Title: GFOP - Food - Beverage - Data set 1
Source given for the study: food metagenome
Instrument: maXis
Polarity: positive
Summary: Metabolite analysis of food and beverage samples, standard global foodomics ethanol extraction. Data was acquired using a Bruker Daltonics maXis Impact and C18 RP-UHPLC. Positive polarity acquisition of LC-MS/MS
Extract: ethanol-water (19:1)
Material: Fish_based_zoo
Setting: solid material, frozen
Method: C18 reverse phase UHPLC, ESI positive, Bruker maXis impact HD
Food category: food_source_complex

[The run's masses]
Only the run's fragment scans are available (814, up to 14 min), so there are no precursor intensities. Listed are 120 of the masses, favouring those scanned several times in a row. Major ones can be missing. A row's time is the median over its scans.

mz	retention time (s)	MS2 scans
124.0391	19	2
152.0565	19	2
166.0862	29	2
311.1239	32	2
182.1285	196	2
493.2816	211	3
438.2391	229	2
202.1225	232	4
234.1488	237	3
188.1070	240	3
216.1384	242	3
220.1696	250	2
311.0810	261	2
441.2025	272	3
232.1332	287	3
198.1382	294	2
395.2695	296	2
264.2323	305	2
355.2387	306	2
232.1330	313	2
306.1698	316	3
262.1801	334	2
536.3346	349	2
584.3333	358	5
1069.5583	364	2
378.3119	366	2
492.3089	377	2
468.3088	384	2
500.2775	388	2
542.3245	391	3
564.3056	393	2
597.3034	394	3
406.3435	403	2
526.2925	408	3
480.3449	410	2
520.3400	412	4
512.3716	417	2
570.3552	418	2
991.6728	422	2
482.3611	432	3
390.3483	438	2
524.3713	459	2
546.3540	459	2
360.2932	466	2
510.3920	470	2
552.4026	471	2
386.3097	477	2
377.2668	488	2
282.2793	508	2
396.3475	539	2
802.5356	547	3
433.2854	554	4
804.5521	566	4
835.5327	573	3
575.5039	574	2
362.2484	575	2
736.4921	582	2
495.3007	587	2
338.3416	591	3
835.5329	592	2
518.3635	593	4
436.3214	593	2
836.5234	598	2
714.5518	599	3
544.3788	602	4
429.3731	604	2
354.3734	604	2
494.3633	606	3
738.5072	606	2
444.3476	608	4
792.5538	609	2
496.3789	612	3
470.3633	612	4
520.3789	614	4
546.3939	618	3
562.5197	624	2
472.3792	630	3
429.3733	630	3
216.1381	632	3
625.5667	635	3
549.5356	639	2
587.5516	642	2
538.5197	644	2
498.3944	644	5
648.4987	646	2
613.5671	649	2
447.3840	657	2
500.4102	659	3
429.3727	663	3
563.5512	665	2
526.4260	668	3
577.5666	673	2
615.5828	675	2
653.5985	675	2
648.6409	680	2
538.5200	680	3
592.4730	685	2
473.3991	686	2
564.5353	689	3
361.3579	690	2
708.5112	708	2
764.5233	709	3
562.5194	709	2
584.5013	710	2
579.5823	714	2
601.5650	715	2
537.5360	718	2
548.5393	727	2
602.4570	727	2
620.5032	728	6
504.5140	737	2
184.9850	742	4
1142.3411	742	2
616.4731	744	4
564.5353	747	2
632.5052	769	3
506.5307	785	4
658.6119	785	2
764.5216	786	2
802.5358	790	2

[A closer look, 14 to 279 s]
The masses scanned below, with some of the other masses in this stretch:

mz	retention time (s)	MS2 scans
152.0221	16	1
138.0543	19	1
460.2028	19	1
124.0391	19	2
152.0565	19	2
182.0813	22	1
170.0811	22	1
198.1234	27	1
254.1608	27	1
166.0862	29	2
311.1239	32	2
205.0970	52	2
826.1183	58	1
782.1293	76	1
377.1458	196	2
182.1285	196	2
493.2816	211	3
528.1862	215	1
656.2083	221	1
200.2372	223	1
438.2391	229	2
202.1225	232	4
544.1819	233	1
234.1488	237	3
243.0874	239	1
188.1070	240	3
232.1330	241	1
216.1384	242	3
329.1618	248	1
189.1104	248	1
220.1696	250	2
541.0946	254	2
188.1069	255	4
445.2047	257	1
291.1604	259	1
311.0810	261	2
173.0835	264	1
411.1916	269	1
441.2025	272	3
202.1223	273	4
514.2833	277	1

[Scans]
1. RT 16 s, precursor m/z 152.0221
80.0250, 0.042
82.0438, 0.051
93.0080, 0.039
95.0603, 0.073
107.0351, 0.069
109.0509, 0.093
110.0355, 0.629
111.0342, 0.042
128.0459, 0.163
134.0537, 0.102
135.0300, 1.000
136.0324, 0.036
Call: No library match. No formula scored well.

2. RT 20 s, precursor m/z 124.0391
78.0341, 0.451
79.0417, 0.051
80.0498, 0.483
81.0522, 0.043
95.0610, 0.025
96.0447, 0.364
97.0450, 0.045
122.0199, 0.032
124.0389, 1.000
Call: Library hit: nicotinic acid; C6H5NO2; [M+H]+; O=C(O)c1cccnc1. The isomer Isonicotinic acid (O=C(O)c1ccncc1) fits about as well.
Peak formulas, by exact mass: m/z 78.0341 C5H4N+ (CH2O2 lost); m/z 79.0417 C5H5N+•; m/z 80.0498 C5H6N+ (CO2 lost); m/z 96.0447 C5H6NO+ (CO lost); m/z 124.0389 C6H6NO2+ (precursor)

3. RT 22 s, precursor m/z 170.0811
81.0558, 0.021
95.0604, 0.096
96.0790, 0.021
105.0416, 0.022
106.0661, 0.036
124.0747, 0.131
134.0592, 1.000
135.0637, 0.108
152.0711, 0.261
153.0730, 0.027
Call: Ion formula C8H12NO3+; adduct and structure open. This ion alone may not settle the call. (p = 0.98).
Peak formulas, by exact mass: m/z 124.0747 C7H10NO+ (CH2O2 lost); m/z 134.0592 C8H8NO+ (2 H2O lost); m/z 152.0711 C8H10NO2+ (H2O lost)

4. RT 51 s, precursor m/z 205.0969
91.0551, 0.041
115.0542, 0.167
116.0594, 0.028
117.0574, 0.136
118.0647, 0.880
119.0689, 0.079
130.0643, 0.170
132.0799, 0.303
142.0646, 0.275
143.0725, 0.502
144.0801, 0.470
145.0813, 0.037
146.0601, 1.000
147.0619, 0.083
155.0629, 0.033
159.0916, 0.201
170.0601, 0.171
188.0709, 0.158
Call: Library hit: Tryptophan; C11H12N2O2; [M+H]+; NC(Cc1c[nH]c2ccccc12)C(=O)O.
Peak formulas, by exact mass: m/z 91.0551 C7H7+ (C4H6N2O2 lost); m/z 115.0542 C9H7+ (C2H6N2O2 lost); m/z 117.0574 C8H7N+•; m/z 118.0647 C8H8N+ (piece *c1c[nH]c2ccccc12); m/z 130.0643 C9H8N+ indolylmethyl (quinolinium); m/z 132.0799 C9H10N+ (piece *Cc1c[nH]c2ccccc12); m/z 142.0646 C10H8N+ (CH5NO2 lost); m/z 143.0725 C10H9N+•; m/z 144.0801 C10H10N+ (CH3NO2 lost); m/z 146.0601 C9H8NO+ (C2H5NO lost); m/z 159.0916 C10H11N2+ tryptophan immonium; m/z 170.0601 C11H8NO+ (H2O + NH3 lost); m/z 188.0709 C11H10NO2+ (NH3 lost)

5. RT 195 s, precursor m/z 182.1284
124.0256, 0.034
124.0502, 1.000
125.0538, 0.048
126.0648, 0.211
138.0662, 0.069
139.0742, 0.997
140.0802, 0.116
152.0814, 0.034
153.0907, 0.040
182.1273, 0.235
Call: Likely formula C9H15N3O ([M+H]+, ion C9H16N3O+). (p = 0.98).
Peak formulas, by exact mass: m/z 124.0502 C5H6N3O+ (C4H10 lost); m/z 138.0662 C6H8N3O+ (C3H8 lost); m/z 139.0742 C6H9N3O+•; m/z 182.1273 C9H16N3O+ (precursor)

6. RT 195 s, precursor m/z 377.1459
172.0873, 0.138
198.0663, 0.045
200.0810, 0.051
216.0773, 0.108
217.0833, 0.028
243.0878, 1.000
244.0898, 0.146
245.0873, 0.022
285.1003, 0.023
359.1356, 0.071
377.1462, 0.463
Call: [M+H]+ of Riboflavin (C17H20N4O6); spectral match. Cc1cc2nc3c(=O)[nH]c(=O)nc-3n(CC(O)C(O)C(O)CO)c2cc1C.
Peak formulas, by exact mass: m/z 172.0873 C10H10N3+; m/z 198.0663 C11H8N3O+ (C6H13NO5 lost); m/z 200.0810 C11H10N3O+ (C6H11NO5 lost); m/z 243.0878 C12H11N4O2+ (piece *n1c2nc(=O)[nH]c(=O)c-2nc2cc(C)c(C)cc21); m/z 359.1356 C17H19N4O5+ (H2O lost); m/z 377.1462 C17H21N4O6+ (precursor)

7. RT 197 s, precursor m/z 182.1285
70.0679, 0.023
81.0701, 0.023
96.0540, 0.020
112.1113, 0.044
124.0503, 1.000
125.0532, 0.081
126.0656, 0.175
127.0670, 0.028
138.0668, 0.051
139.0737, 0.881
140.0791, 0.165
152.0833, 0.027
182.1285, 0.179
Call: Likely formula C9H15N3O ([M+H]+, ion C9H16N3O+). (p = 0.98).
Peak formulas, by exact mass: m/z 112.1113 C7H14N+ (C2H2N2O lost); m/z 124.0503 C5H6N3O+ (C4H10 lost); m/z 126.0656 C5H8N3O+ (C4H8 lost); m/z 138.0668 C6H8N3O+ (C3H8 lost); m/z 139.0737 C6H9N3O+•; m/z 182.1285 C9H16N3O+ (precursor)

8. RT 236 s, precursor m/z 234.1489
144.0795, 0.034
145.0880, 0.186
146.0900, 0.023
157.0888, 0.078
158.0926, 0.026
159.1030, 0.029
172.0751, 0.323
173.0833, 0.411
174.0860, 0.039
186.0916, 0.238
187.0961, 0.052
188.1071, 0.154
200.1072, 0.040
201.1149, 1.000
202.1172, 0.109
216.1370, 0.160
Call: Ion formula C14H20NO2+; adduct and structure open. (p = 1.00). Likely class: Indoles and derivatives.
Peak formulas, by exact mass: m/z 145.0880 C10H11N+•; m/z 172.0751 C11H10NO+; m/z 173.0833 C11H11NO+•; m/z 186.0916 C12H12NO+; m/z 188.1071 C12H14NO+ (C2H6O lost); m/z 201.1149 C13H15NO+•

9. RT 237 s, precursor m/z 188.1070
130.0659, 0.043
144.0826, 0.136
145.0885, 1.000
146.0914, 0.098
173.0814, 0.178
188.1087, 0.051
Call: Ion formula C12H14NO+; adduct and structure open. Possibly formed in the source. (p = 0.96).
Peak formulas, by exact mass: m/z 130.0659 C9H8N+ (C3H6O lost); m/z 145.0885 C10H11N+•; m/z 188.1087 C12H14NO+ (precursor)

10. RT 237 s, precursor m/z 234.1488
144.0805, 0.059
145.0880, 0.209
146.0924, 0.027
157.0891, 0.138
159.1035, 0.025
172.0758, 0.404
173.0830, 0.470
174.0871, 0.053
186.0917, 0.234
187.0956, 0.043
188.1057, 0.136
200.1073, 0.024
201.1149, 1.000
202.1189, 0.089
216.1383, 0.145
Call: Ion formula C14H20NO2+; adduct and structure open. (p = 1.00).
Peak formulas, by exact mass: m/z 144.0805 C10H10N+ (C4H10O2 lost); m/z 145.0880 C10H11N+•; m/z 157.0891 C11H11N+•; m/z 172.0758 C11H10NO+; m/z 173.0830 C11H11NO+•; m/z 186.0917 C12H12NO+; m/z 201.1149 C13H15NO+•; m/z 216.1383 C14H18NO+ (H2O lost)

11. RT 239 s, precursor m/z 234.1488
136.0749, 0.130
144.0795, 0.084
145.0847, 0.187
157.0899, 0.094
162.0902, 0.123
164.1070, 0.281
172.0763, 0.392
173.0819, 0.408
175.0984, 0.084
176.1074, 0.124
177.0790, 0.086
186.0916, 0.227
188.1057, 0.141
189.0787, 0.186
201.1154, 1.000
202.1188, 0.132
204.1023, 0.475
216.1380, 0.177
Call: Ion formula C14H20NO2+; adduct and structure open. (p = 1.00). Likely class: Indoles and derivatives.
Peak formulas, by exact mass: m/z 136.0749 C8H10NO+ (C6H10O lost); m/z 164.1070 C10H14NO+ (C4H6O lost); m/z 172.0763 C11H10NO+; m/z 176.1074 C11H14NO+ (C3H6O lost); m/z 186.0916 C12H12NO+; m/z 201.1154 C13H15NO+•; m/z 204.1023 C12H14NO2+ (C2H6 lost); m/z 216.1380 C14H18NO+ (H2O lost)

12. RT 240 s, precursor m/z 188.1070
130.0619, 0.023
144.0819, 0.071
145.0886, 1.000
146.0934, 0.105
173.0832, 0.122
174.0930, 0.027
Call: Likely formula C12H13NO ([M+H]+, ion C12H14NO+). (p = 0.96).
Peak formulas, by exact mass: m/z 145.0886 C10H11N+•; m/z 173.0832 C11H11NO+•

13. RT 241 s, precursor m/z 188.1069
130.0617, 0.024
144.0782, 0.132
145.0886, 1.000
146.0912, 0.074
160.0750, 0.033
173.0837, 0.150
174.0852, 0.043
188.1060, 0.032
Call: Likely formula C12H13NO ([M+H]+, ion C12H14NO+). (p = 0.96).
Peak formulas, by exact mass: m/z 145.0886 C10H11N+•; m/z 173.0837 C11H11NO+•; m/z 188.1060 C12H14NO+ (precursor)

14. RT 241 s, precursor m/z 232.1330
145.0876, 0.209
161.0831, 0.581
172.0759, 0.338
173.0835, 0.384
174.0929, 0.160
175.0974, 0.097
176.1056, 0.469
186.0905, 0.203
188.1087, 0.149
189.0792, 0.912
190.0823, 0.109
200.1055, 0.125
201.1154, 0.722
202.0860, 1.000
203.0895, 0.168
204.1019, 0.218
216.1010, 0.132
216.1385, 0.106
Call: Ion formula C14H18NO2+; adduct and structure open. (p = 0.98).
Ranked candidates for C14H17NO2 [M+H]+: 7-ethoxy-6-methoxy-1,3-dimethylisoquinoline, CCOc1cc2c(C)nc(C)cc2cc1OC, p=0.04; 6-ethoxy-7-methoxy-1,3-dimethylisoquinoline, CCOc1cc2cc(C)nc(C)c2cc1OC, p=0.04; Leiokinine A, CCCc1c(OC)c(=O)c2ccccc2n1C, p=0.03; none of these, p=0.89
Peak formulas, by exact mass: m/z 145.0876 C10H11N+•; m/z 161.0831 C10H11NO+•; m/z 172.0759 C11H10NO+ (C3H8O lost); m/z 173.0835 C11H11NO+•; m/z 186.0905 C12H12NO+ (C2H6O lost); m/z 189.0792 C11H11NO2+•; m/z 201.1154 C13H15NO+•; m/z 202.0860 C12H12NO2+ (C2H6 lost); m/z 204.1019 C12H14NO2+ (C2H4 lost); m/z 216.1010 C13H14NO2+ (CH4 lost)

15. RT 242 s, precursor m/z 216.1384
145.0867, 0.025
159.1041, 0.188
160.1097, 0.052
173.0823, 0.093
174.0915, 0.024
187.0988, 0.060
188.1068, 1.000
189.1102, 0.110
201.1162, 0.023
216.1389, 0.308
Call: Ion formula C14H18NO+; adduct and structure open. (p = 0.99).
Peak formulas, by exact mass: m/z 159.1041 C11H13N+•; m/z 188.1068 C12H14NO+ (C2H4 lost); m/z 216.1389 C14H18NO+ (precursor)

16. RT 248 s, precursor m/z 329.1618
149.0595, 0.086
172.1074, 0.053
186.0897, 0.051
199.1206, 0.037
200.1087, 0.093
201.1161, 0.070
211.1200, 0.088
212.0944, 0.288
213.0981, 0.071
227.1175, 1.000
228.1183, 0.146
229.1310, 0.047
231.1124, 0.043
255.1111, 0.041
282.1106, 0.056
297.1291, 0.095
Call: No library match. Tentative formulas, best first: C17H21N4O3+, score 0.21. Small ions: 172.1074 C7H14N3O2+.

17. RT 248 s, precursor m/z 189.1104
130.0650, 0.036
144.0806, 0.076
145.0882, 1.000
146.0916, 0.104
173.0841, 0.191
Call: Likely formula C12H13NO ([M+H]+, ion C12H14NO+). The selected precursor is its M+1 isotope peak. (p = 0.88)

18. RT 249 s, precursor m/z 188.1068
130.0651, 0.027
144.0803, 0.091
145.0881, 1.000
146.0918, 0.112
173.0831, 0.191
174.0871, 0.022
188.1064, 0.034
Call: Likely formula C12H13NO ([M+H]+, ion C12H14NO+). (p = 0.96).
Peak formulas, by exact mass: m/z 144.0803 C10H10N+ (C2H4O lost); m/z 145.0881 C10H11N+•; m/z 173.0831 C11H11NO+•; m/z 188.1064 C12H14NO+ (precursor)

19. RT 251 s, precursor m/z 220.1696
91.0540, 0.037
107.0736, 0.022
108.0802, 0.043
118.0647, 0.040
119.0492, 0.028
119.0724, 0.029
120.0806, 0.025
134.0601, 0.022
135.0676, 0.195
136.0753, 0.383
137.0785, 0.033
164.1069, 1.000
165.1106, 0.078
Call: 6-Ethoxy-2,3,4-trimethyl-1,2,3,4-tetrahydroquinoline, C14H21NO, [M+H]+, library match (level 2). SMILES CCOc1ccc2c(c1)C(C)CC(C)(C)N2 No standard was run, so an isomer is possible.
Peak formulas, by exact mass: m/z 91.0540 C7H7+ benzyl/tropylium; m/z 108.0802 C7H10N+ (C7H12O lost); m/z 118.0647 C8H8N+ (C6H14O lost); m/z 119.0492 C8H7O+ (C6H15N lost); m/z 120.0806 C8H10N+ (C6H12O lost); m/z 134.0601 C8H8NO+ (C6H14 lost); m/z 135.0676 C8H9NO+•; m/z 136.0753 C8H10NO+ (C6H12 lost); m/z 164.1069 C10H14NO+ (C4H8 lost)

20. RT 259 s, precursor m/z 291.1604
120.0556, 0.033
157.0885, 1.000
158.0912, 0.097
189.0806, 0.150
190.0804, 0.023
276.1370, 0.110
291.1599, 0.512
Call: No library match. Tentative formulas, best first: C18H19N4+, score 0.32.

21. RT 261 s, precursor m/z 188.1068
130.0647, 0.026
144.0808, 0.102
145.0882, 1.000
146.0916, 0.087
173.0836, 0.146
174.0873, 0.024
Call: Likely formula C12H13NO ([M+H]+, ion C12H14NO+). (p = 0.96).
Peak formulas, by exact mass: m/z 144.0808 C10H10N+ (C2H4O lost); m/z 145.0882 C10H11N+•; m/z 173.0836 C11H11NO+•

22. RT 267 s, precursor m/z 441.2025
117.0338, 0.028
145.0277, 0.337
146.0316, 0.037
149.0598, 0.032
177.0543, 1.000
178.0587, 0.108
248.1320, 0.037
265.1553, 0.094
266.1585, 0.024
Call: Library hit: Diferuloyl putrescine; C24H28N2O6; [M+H]+; COc1cc(C=CC(=O)NCCCCNC(=O)C=Cc2ccc(O)c(OC)c2)ccc1O.
Peak formulas, by exact mass: m/z 117.0338 C8H5O+; m/z 145.0277 C9H5O2+; m/z 149.0598 C9H9O2+ (piece *C=Cc1ccc(O)c(OC)c1); m/z 177.0543 C10H9O3+ feruloyl acylium; m/z 265.1553 C14H21N2O3+ (piece *NCCCCNC(=O)C=Cc1ccc(O)c(OC)c1)

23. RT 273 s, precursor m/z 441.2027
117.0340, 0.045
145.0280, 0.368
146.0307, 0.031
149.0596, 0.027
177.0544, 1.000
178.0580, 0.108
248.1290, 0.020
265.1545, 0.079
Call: C24H28N2O6, seen as [M+H]+. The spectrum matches Diferuloyl putrescine, COc1cc(C=CC(=O)NCCCCNC(=O)C=Cc2ccc(O)c(OC)c2)ccc1O (MSI level 2). A positional isomer or stereoisomer could give the same spectrum.
Peak formulas, by exact mass: m/z 117.0340 C8H5O+; m/z 145.0280 C9H5O2+; m/z 149.0596 C9H9O2+ (piece *C=Cc1ccc(O)c(OC)c1); m/z 177.0544 C10H9O3+ feruloyl acylium; m/z 265.1545 C14H21N2O3+ (piece *NCCCCNC(=O)C=Cc1ccc(O)c(OC)c1)

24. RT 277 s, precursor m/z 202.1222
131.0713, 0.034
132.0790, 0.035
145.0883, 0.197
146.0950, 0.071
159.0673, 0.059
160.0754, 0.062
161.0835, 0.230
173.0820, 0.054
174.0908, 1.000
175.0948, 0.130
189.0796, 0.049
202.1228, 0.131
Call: Ion formula probably C13H16NO+. This spectrum alone may not be enough to confirm it. (p = 0.67).
Ranked candidates for C13H15NO [M+H]+: 6-ethoxy-2,4-dimethylquinoline, CCOc1ccc2nc(C)cc(C)c2c1, p=0.41; none of these, p=0.59
Peak formulas, by exact mass: m/z 145.0883 C10H11N+•; m/z 160.0754 C10H10NO+ (C3H6 lost); m/z 161.0835 C10H11NO+•; m/z 174.0908 C11H12NO+ (C2H4 lost); m/z 202.1228 C13H16NO+ (precursor)

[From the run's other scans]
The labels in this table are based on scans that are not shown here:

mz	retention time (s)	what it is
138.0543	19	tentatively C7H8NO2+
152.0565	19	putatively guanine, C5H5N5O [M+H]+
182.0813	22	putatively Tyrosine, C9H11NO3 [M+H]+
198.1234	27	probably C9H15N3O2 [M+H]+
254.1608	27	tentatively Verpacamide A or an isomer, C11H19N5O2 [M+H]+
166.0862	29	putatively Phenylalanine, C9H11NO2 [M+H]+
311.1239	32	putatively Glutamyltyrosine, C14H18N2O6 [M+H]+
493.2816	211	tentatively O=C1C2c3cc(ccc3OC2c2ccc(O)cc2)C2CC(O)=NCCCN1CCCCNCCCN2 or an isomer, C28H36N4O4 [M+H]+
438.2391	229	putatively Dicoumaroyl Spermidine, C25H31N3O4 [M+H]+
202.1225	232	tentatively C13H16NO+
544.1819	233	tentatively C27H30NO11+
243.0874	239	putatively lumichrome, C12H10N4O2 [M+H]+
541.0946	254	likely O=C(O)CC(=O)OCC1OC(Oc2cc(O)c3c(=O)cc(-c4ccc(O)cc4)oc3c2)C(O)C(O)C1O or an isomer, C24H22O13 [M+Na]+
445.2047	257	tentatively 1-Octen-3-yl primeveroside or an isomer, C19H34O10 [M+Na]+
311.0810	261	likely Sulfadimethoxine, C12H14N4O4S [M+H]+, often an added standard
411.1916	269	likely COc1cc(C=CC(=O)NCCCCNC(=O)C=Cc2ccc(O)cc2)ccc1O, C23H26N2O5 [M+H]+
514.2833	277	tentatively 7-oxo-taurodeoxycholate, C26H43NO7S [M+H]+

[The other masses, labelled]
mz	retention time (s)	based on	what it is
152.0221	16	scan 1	unknown
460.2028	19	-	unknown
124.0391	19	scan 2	putatively nicotinic acid or an isomer, C6H5NO2 [M+H]+
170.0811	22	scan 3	probably C8H12NO3+
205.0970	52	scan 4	putatively Tryptophan, C11H12N2O2 [M+H]+
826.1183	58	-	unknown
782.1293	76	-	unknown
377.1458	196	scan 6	putatively Riboflavin, C17H20N4O6 [M+H]+
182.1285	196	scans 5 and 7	probably C9H15N3O [M+H]+
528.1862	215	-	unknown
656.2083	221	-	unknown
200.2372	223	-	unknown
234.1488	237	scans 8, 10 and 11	C14H20NO2+
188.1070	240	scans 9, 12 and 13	probably C12H13NO [M+H]+
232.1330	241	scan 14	C14H18NO2+
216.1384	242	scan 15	C14H18NO+
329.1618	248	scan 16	unknown
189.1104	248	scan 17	perhaps an isotope peak of C12H14NO+
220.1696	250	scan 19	putatively 6-Ethoxy-2,3,4-trimethyl-1,2,3,4-tetrahydroquinoline, C14H21NO [M+H]+, usually a lab contaminant
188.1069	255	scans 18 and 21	probably C12H13NO [M+H]+
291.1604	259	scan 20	unknown
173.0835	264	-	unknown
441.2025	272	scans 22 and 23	putatively Diferuloyl putrescine, C24H28N2O6 [M+H]+
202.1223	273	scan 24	tentatively C13H16NO+